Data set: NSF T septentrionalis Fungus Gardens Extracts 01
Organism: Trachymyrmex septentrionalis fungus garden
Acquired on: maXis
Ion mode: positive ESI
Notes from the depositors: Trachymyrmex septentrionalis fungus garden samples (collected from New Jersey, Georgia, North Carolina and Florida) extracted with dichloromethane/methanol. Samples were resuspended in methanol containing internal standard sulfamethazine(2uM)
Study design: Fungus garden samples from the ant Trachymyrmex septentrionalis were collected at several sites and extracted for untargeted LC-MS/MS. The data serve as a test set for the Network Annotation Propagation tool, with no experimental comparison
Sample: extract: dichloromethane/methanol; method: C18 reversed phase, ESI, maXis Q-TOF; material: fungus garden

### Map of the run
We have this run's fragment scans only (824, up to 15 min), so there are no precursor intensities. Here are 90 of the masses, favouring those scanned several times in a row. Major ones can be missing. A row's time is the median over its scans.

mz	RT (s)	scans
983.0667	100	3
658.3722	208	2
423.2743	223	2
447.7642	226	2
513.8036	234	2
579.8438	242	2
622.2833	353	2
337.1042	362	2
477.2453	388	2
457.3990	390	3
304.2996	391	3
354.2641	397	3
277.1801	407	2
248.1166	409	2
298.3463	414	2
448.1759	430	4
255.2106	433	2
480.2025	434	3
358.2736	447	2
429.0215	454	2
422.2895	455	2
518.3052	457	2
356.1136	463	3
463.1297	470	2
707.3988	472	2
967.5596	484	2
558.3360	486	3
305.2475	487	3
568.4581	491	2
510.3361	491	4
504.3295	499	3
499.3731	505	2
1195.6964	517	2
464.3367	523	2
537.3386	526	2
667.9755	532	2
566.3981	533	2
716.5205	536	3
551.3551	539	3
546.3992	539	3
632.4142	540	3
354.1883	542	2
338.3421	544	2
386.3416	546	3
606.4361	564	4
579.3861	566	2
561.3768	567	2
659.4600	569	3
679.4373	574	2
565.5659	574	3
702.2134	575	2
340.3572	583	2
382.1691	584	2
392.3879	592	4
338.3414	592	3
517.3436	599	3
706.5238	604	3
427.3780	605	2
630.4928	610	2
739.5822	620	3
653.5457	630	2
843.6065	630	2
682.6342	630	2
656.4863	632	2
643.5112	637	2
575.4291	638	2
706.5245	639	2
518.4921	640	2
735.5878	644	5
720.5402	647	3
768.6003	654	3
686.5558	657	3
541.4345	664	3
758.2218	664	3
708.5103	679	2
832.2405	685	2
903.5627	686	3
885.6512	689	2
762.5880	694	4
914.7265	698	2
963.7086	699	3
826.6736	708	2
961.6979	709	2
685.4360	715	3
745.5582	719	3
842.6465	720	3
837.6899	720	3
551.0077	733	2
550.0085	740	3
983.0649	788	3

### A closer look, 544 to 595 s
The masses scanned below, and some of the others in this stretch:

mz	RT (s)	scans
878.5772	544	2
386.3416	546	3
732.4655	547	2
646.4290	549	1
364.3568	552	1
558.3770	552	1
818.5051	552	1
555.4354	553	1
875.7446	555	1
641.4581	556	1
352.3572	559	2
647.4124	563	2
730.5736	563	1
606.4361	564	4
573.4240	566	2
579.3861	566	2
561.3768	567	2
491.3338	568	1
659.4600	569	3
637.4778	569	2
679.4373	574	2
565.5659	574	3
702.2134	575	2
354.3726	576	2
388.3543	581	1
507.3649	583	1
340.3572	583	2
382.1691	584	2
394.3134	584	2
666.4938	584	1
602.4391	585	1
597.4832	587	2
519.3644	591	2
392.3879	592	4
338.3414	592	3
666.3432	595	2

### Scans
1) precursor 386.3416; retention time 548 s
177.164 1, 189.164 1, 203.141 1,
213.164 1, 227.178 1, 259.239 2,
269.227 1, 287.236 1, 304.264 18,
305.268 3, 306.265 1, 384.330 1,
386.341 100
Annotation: Ion C26H44NO+, likely [M+H]+ of C26H43NO; structure open. (p = 0.93).
Peak assignments: m/z 177.164 C13H21+; m/z 189.164 C14H21+; m/z 304.264 C20H34NO+ (C6H10 lost); m/z 386.341 C26H44NO+ (precursor)
Structure candidates for C26H43NO [M+H]+, most likely first: CC1CCC2C(CCC3C2CCC2(C)C(C(=O)NC4CCCCC4)CCC32)C1 0.05; CCC1(C)CC=C2C(CCC3C(C)(C(=O)NC4CCCCC4)CCCC23C)C1 (in silico) 0.05; C=C1CCC2C(CC)(CCC3C(C)(C(=O)NC4CCCCC4)CCCC23C)C1 0.03; something else 0.87

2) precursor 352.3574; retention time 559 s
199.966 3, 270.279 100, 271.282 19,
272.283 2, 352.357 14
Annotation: Ion C23H46NO+, likely [M+H]+ of C23H45NO; structure open. (p = 0.91).
Peak assignments: m/z 270.279 C17H36NO+ (C6H10 lost); m/z 352.357 C23H46NO+ (precursor)
Structure candidates for C23H45NO [M+H]+, most likely first: N-cyclohexylheptadecanamide, CCCCCCCCCCCCCCCCC(=O)NC1CCCCC1 0.25; CCCCCCCCCCCCCCCC(=O)N(C)C1CCCCC1 (in silico) 0.04; something else 0.71

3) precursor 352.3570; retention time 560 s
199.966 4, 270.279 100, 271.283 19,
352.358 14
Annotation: Ion C23H46NO+, likely [M+H]+ of C23H45NO; structure open. (p = 0.91).
Peak assignments: m/z 270.279 C17H36NO+ (C6H10 lost); m/z 352.358 C23H46NO+ (precursor)
Structure candidates for C23H45NO [M+H]+, most likely first: N-cyclohexylheptadecanamide, CCCCCCCCCCCCCCCCC(=O)NC1CCCCC1 0.25; CCCCCCCCCCCCCCCC(=O)N(C)C1CCCCC1 (in silico) 0.04; something else 0.71

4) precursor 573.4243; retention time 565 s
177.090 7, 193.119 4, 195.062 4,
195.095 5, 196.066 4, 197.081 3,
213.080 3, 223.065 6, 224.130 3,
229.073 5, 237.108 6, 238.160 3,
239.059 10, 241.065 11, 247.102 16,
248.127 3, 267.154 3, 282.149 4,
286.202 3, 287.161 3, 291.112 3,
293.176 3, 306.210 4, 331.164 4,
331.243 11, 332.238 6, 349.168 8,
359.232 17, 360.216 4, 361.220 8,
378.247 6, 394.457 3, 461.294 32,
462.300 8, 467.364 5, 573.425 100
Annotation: Ion formula probably C32H58N2NaO5+. This ion alone may not settle the call.

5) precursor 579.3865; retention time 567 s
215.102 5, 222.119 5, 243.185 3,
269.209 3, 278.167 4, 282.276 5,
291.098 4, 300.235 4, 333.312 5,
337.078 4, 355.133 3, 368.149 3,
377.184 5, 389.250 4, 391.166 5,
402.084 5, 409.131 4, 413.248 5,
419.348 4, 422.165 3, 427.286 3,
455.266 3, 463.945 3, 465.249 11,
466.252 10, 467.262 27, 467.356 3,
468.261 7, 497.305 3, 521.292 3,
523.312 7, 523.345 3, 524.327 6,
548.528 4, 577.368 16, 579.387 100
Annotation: Ion formula probably C31H56NaO8+.

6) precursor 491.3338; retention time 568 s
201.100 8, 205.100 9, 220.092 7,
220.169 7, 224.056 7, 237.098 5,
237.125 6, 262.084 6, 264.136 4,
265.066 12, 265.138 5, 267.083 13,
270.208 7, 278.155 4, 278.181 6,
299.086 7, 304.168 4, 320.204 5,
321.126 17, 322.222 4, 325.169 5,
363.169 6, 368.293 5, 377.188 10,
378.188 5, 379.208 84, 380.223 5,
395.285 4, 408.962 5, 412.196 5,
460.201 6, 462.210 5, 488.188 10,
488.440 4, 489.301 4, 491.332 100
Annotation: Ion formula probably C27H48NaO6+. (p = 0.57).
Peak assignments: m/z 205.100 C16H13+; m/z 267.083 C11H16NaO6+; m/z 379.208 C19H32NaO6+; m/z 491.332 C27H48NaO6+ (precursor)

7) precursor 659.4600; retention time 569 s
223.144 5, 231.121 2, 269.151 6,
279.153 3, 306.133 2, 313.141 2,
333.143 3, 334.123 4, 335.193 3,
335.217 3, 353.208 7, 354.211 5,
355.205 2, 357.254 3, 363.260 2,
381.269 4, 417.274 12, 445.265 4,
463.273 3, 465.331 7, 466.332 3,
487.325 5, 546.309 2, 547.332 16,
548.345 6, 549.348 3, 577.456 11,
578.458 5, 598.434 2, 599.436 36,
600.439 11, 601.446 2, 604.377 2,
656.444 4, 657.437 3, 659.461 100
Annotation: Ion C36H64N2NaO7+, likely [M+Na]+ of C36H64N2O7; structure open. A better scan would help confirm this. (p = 0.84).
Peak assignments: m/z 223.144 C12H19N2O2+; m/z 231.121 C11H19O5+; m/z 269.151 C16H22NaO2+; m/z 306.133 C16H20NO5+; m/z 313.141 C17H22NaO4+; m/z 335.193 C16H28N2NaO4+; m/z 335.217 C15H31N2O6+; m/z 363.260 C19H36N2NaO3+; m/z 445.265 C23H38N2NaO5+; m/z 487.325 C27H46NNaO5+•; m/z 547.332 C28H48N2NaO7+; m/z 599.436 C34H60N2NaO5+ (C2H4O2 lost); m/z 601.446 C35H62NaO6+ (CH2N2O lost); m/z 659.461 C36H64N2NaO7+ (precursor)

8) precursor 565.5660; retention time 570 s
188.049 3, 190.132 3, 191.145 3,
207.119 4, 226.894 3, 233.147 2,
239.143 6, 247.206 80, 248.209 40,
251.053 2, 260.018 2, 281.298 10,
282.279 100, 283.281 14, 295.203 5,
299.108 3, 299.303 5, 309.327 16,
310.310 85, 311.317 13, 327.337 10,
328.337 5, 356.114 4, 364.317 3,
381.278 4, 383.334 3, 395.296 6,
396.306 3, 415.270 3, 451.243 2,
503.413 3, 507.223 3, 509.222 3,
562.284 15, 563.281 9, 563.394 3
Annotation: Ion C36H73N2O2+, likely [M+H]+ of C36H72N2O2; structure open. (p = 0.96).
Peak assignments: m/z 247.206 C17H27O+; m/z 282.279 C18H36NO+; m/z 309.327 C20H41N2+; m/z 310.310 C20H40NO+; m/z 327.337 C20H43N2O+
Structure candidates for C36H72N2O2 [M+H]+, most likely first: N-[2-(hexadecanoylamino)ethyl]octadecanamide, CCCCCCCCCCCCCCCCCC(=O)NCCNC(=O)CCCCCCCCCCCCCCC 0.46; something else 0.54

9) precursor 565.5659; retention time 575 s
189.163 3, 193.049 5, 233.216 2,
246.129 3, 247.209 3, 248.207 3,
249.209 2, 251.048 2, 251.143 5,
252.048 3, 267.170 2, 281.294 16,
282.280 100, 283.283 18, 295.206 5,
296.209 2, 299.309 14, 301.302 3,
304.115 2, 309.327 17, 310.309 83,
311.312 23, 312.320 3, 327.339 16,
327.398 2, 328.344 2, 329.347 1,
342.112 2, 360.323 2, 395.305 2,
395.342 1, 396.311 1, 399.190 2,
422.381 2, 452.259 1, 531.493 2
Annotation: [M+H]+ of C36H72N2O2; probably N-[2-(hexadecanoylamino)ethyl]octadecanamide, CCCCCCCCCCCCCCCCCC(=O)NCCNC(=O)CCCCCCCCCCCCCCC or a near isomer. (p = 0.72).
Peak assignments: m/z 281.294 C18H37N2+; m/z 282.280 C18H36NO+; m/z 309.327 C20H41N2+; m/z 310.309 C20H40NO+

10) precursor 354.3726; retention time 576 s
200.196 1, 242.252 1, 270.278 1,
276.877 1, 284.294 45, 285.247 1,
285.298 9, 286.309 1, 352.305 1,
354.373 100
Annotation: Ion C23H48NO+, likely [M+H]+ of C23H47NO; structure open. (p = 0.98).
Peak assignments: m/z 284.294 C18H38NO+ (C5H10 lost); m/z 354.373 C23H48NO+ (precursor)

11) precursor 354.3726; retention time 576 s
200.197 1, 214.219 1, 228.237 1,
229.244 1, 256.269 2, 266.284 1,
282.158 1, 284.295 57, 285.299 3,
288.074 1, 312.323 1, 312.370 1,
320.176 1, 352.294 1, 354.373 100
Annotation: Ion C23H48NO+, likely [M+H]+ of C23H47NO; structure open. (p = 0.97).
Peak assignments: m/z 284.295 C18H38NO+ (C5H10 lost); m/z 354.373 C23H48NO+ (precursor)
Structure candidates for C23H47NO [M+H]+, most likely first: CCCCCCCCCCCCCCCCCC(=O)NCC(C)CC (in silico) 0.12; amylamine-C18:0, CCCCCCCCCCCCCCCCCC(=O)NCCCCC 0.07; N-(3-methylbutyl)octadecanamide, CCCCCCCCCCCCCCCCCC(=O)NCCC(C)C 0.03; something else 0.78

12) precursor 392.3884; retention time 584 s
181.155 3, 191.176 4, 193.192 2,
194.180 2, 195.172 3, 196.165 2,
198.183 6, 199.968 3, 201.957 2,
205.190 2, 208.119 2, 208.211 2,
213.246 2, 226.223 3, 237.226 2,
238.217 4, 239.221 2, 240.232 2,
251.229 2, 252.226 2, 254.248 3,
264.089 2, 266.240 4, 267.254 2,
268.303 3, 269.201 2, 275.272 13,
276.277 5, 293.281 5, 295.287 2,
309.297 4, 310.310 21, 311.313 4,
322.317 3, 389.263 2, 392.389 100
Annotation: Ion formula probably C26H50NO+.

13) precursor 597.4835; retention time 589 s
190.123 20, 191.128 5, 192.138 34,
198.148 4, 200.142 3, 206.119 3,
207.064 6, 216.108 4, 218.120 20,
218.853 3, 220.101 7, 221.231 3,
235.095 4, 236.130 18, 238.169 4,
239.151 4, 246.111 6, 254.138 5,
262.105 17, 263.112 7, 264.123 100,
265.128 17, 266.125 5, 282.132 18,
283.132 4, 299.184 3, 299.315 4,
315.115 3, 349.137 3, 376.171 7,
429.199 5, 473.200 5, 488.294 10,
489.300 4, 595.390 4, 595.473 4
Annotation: Ion formula probably C34H65N2O6+. This ion alone may not settle the call. (p = 0.67).
Peak assignments: m/z 190.123 C12H16NO+; m/z 192.138 C12H18NO+; m/z 236.130 C16H16N2+•; m/z 246.111 C14H16NO3+; m/z 254.138 C13H20NO4+; m/z 264.123 C14H18NO4+; m/z 283.132 C18H19O3+

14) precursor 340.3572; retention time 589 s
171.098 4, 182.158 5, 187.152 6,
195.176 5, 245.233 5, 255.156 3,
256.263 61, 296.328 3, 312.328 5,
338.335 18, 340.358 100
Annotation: Ion formula probably C22H46NO+. (p = 0.77).
Peak assignments: m/z 256.263 C16H34NO+ (C6H12 lost); m/z 340.358 C22H46NO+ (precursor)

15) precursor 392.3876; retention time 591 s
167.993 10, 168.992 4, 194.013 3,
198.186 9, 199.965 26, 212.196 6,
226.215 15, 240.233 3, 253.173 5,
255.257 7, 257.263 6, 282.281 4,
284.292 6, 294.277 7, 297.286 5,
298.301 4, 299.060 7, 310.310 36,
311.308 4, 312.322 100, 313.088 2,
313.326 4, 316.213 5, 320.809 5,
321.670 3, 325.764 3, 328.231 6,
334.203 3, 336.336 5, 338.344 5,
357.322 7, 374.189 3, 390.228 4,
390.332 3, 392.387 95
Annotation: Ion formula probably C26H50NO+. A better scan would help confirm this.

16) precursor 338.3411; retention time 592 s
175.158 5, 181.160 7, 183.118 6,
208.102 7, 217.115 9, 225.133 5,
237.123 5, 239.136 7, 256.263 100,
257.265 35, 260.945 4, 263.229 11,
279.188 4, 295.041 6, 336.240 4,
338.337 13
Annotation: [M+H]+ of C22H43NO; a weak lead is N-cyclohexylhexadecanamide, CCCCCCCCCCCCCCCC(=O)NC1CCCCC1 or something close to it. A better scan would help confirm this. (p = 0.67).
Peak assignments: m/z 256.263 C16H34NO+ (C6H10 lost)

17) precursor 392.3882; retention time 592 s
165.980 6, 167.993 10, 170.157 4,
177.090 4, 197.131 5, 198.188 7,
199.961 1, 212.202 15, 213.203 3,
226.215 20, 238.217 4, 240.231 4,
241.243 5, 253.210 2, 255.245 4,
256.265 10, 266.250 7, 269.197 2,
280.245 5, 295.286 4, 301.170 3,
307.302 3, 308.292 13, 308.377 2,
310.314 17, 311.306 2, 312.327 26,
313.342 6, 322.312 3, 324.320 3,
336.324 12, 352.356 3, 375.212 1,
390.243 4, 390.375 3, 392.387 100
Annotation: Ion formula probably C26H50NO+.

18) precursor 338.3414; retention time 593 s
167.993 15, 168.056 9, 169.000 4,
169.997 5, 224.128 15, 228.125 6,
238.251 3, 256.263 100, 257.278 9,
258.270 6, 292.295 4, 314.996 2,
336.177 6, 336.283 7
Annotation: [M+H]+ of C22H43NO; probably N-cyclohexylhexadecanamide, CCCCCCCCCCCCCCCC(=O)NC1CCCCC1 or a near isomer. A better scan would help confirm this. (p = 0.70).
Peak assignments: m/z 256.263 C16H34NO+ (C6H10 lost)

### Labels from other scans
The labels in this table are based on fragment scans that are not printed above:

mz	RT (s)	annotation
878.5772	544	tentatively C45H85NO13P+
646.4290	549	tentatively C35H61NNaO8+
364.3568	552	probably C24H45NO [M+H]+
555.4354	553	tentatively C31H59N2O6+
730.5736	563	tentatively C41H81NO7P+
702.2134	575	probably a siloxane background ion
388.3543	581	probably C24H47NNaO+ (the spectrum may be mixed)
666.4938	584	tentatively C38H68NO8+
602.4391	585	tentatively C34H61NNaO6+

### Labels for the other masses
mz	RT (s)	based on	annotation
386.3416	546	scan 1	probably C26H43NO [M+H]+
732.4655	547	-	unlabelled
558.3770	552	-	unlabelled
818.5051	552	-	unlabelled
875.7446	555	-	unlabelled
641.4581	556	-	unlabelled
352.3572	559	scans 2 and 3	probably C23H45NO [M+H]+
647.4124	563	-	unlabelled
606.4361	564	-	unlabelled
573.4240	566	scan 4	tentatively C32H58N2NaO5+
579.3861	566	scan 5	tentatively C31H56NaO8+
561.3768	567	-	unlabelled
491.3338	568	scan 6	tentatively C27H48NaO6+
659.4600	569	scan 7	probably C36H64N2O7 [M+Na]+
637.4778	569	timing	probably [M+H]+ of the molecule that gives 659.4600 (C36H64N2O7)
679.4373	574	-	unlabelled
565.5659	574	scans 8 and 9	likely N-[2-(hexadecanoylamino)ethyl]octadecanamide or an isomer, C36H72N2O2 [M+H]+, usually a lab contaminant
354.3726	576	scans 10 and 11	probably C23H47NO [M+H]+
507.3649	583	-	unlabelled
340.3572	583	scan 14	tentatively C22H46NO+
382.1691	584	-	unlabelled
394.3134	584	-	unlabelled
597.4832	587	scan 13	tentatively C34H65N2O6+
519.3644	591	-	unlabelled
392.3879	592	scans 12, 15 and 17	tentatively C26H50NO+
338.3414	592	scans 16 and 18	likely N-cyclohexylhexadecanamide or an isomer, C22H43NO [M+H]+, usually a lab contaminant
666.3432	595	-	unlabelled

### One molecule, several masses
- At 569 s, 2 masses probably come from one molecule, C36H64N2O7: 659.4600 [M+Na]+ and 637.4778 [M+H]+.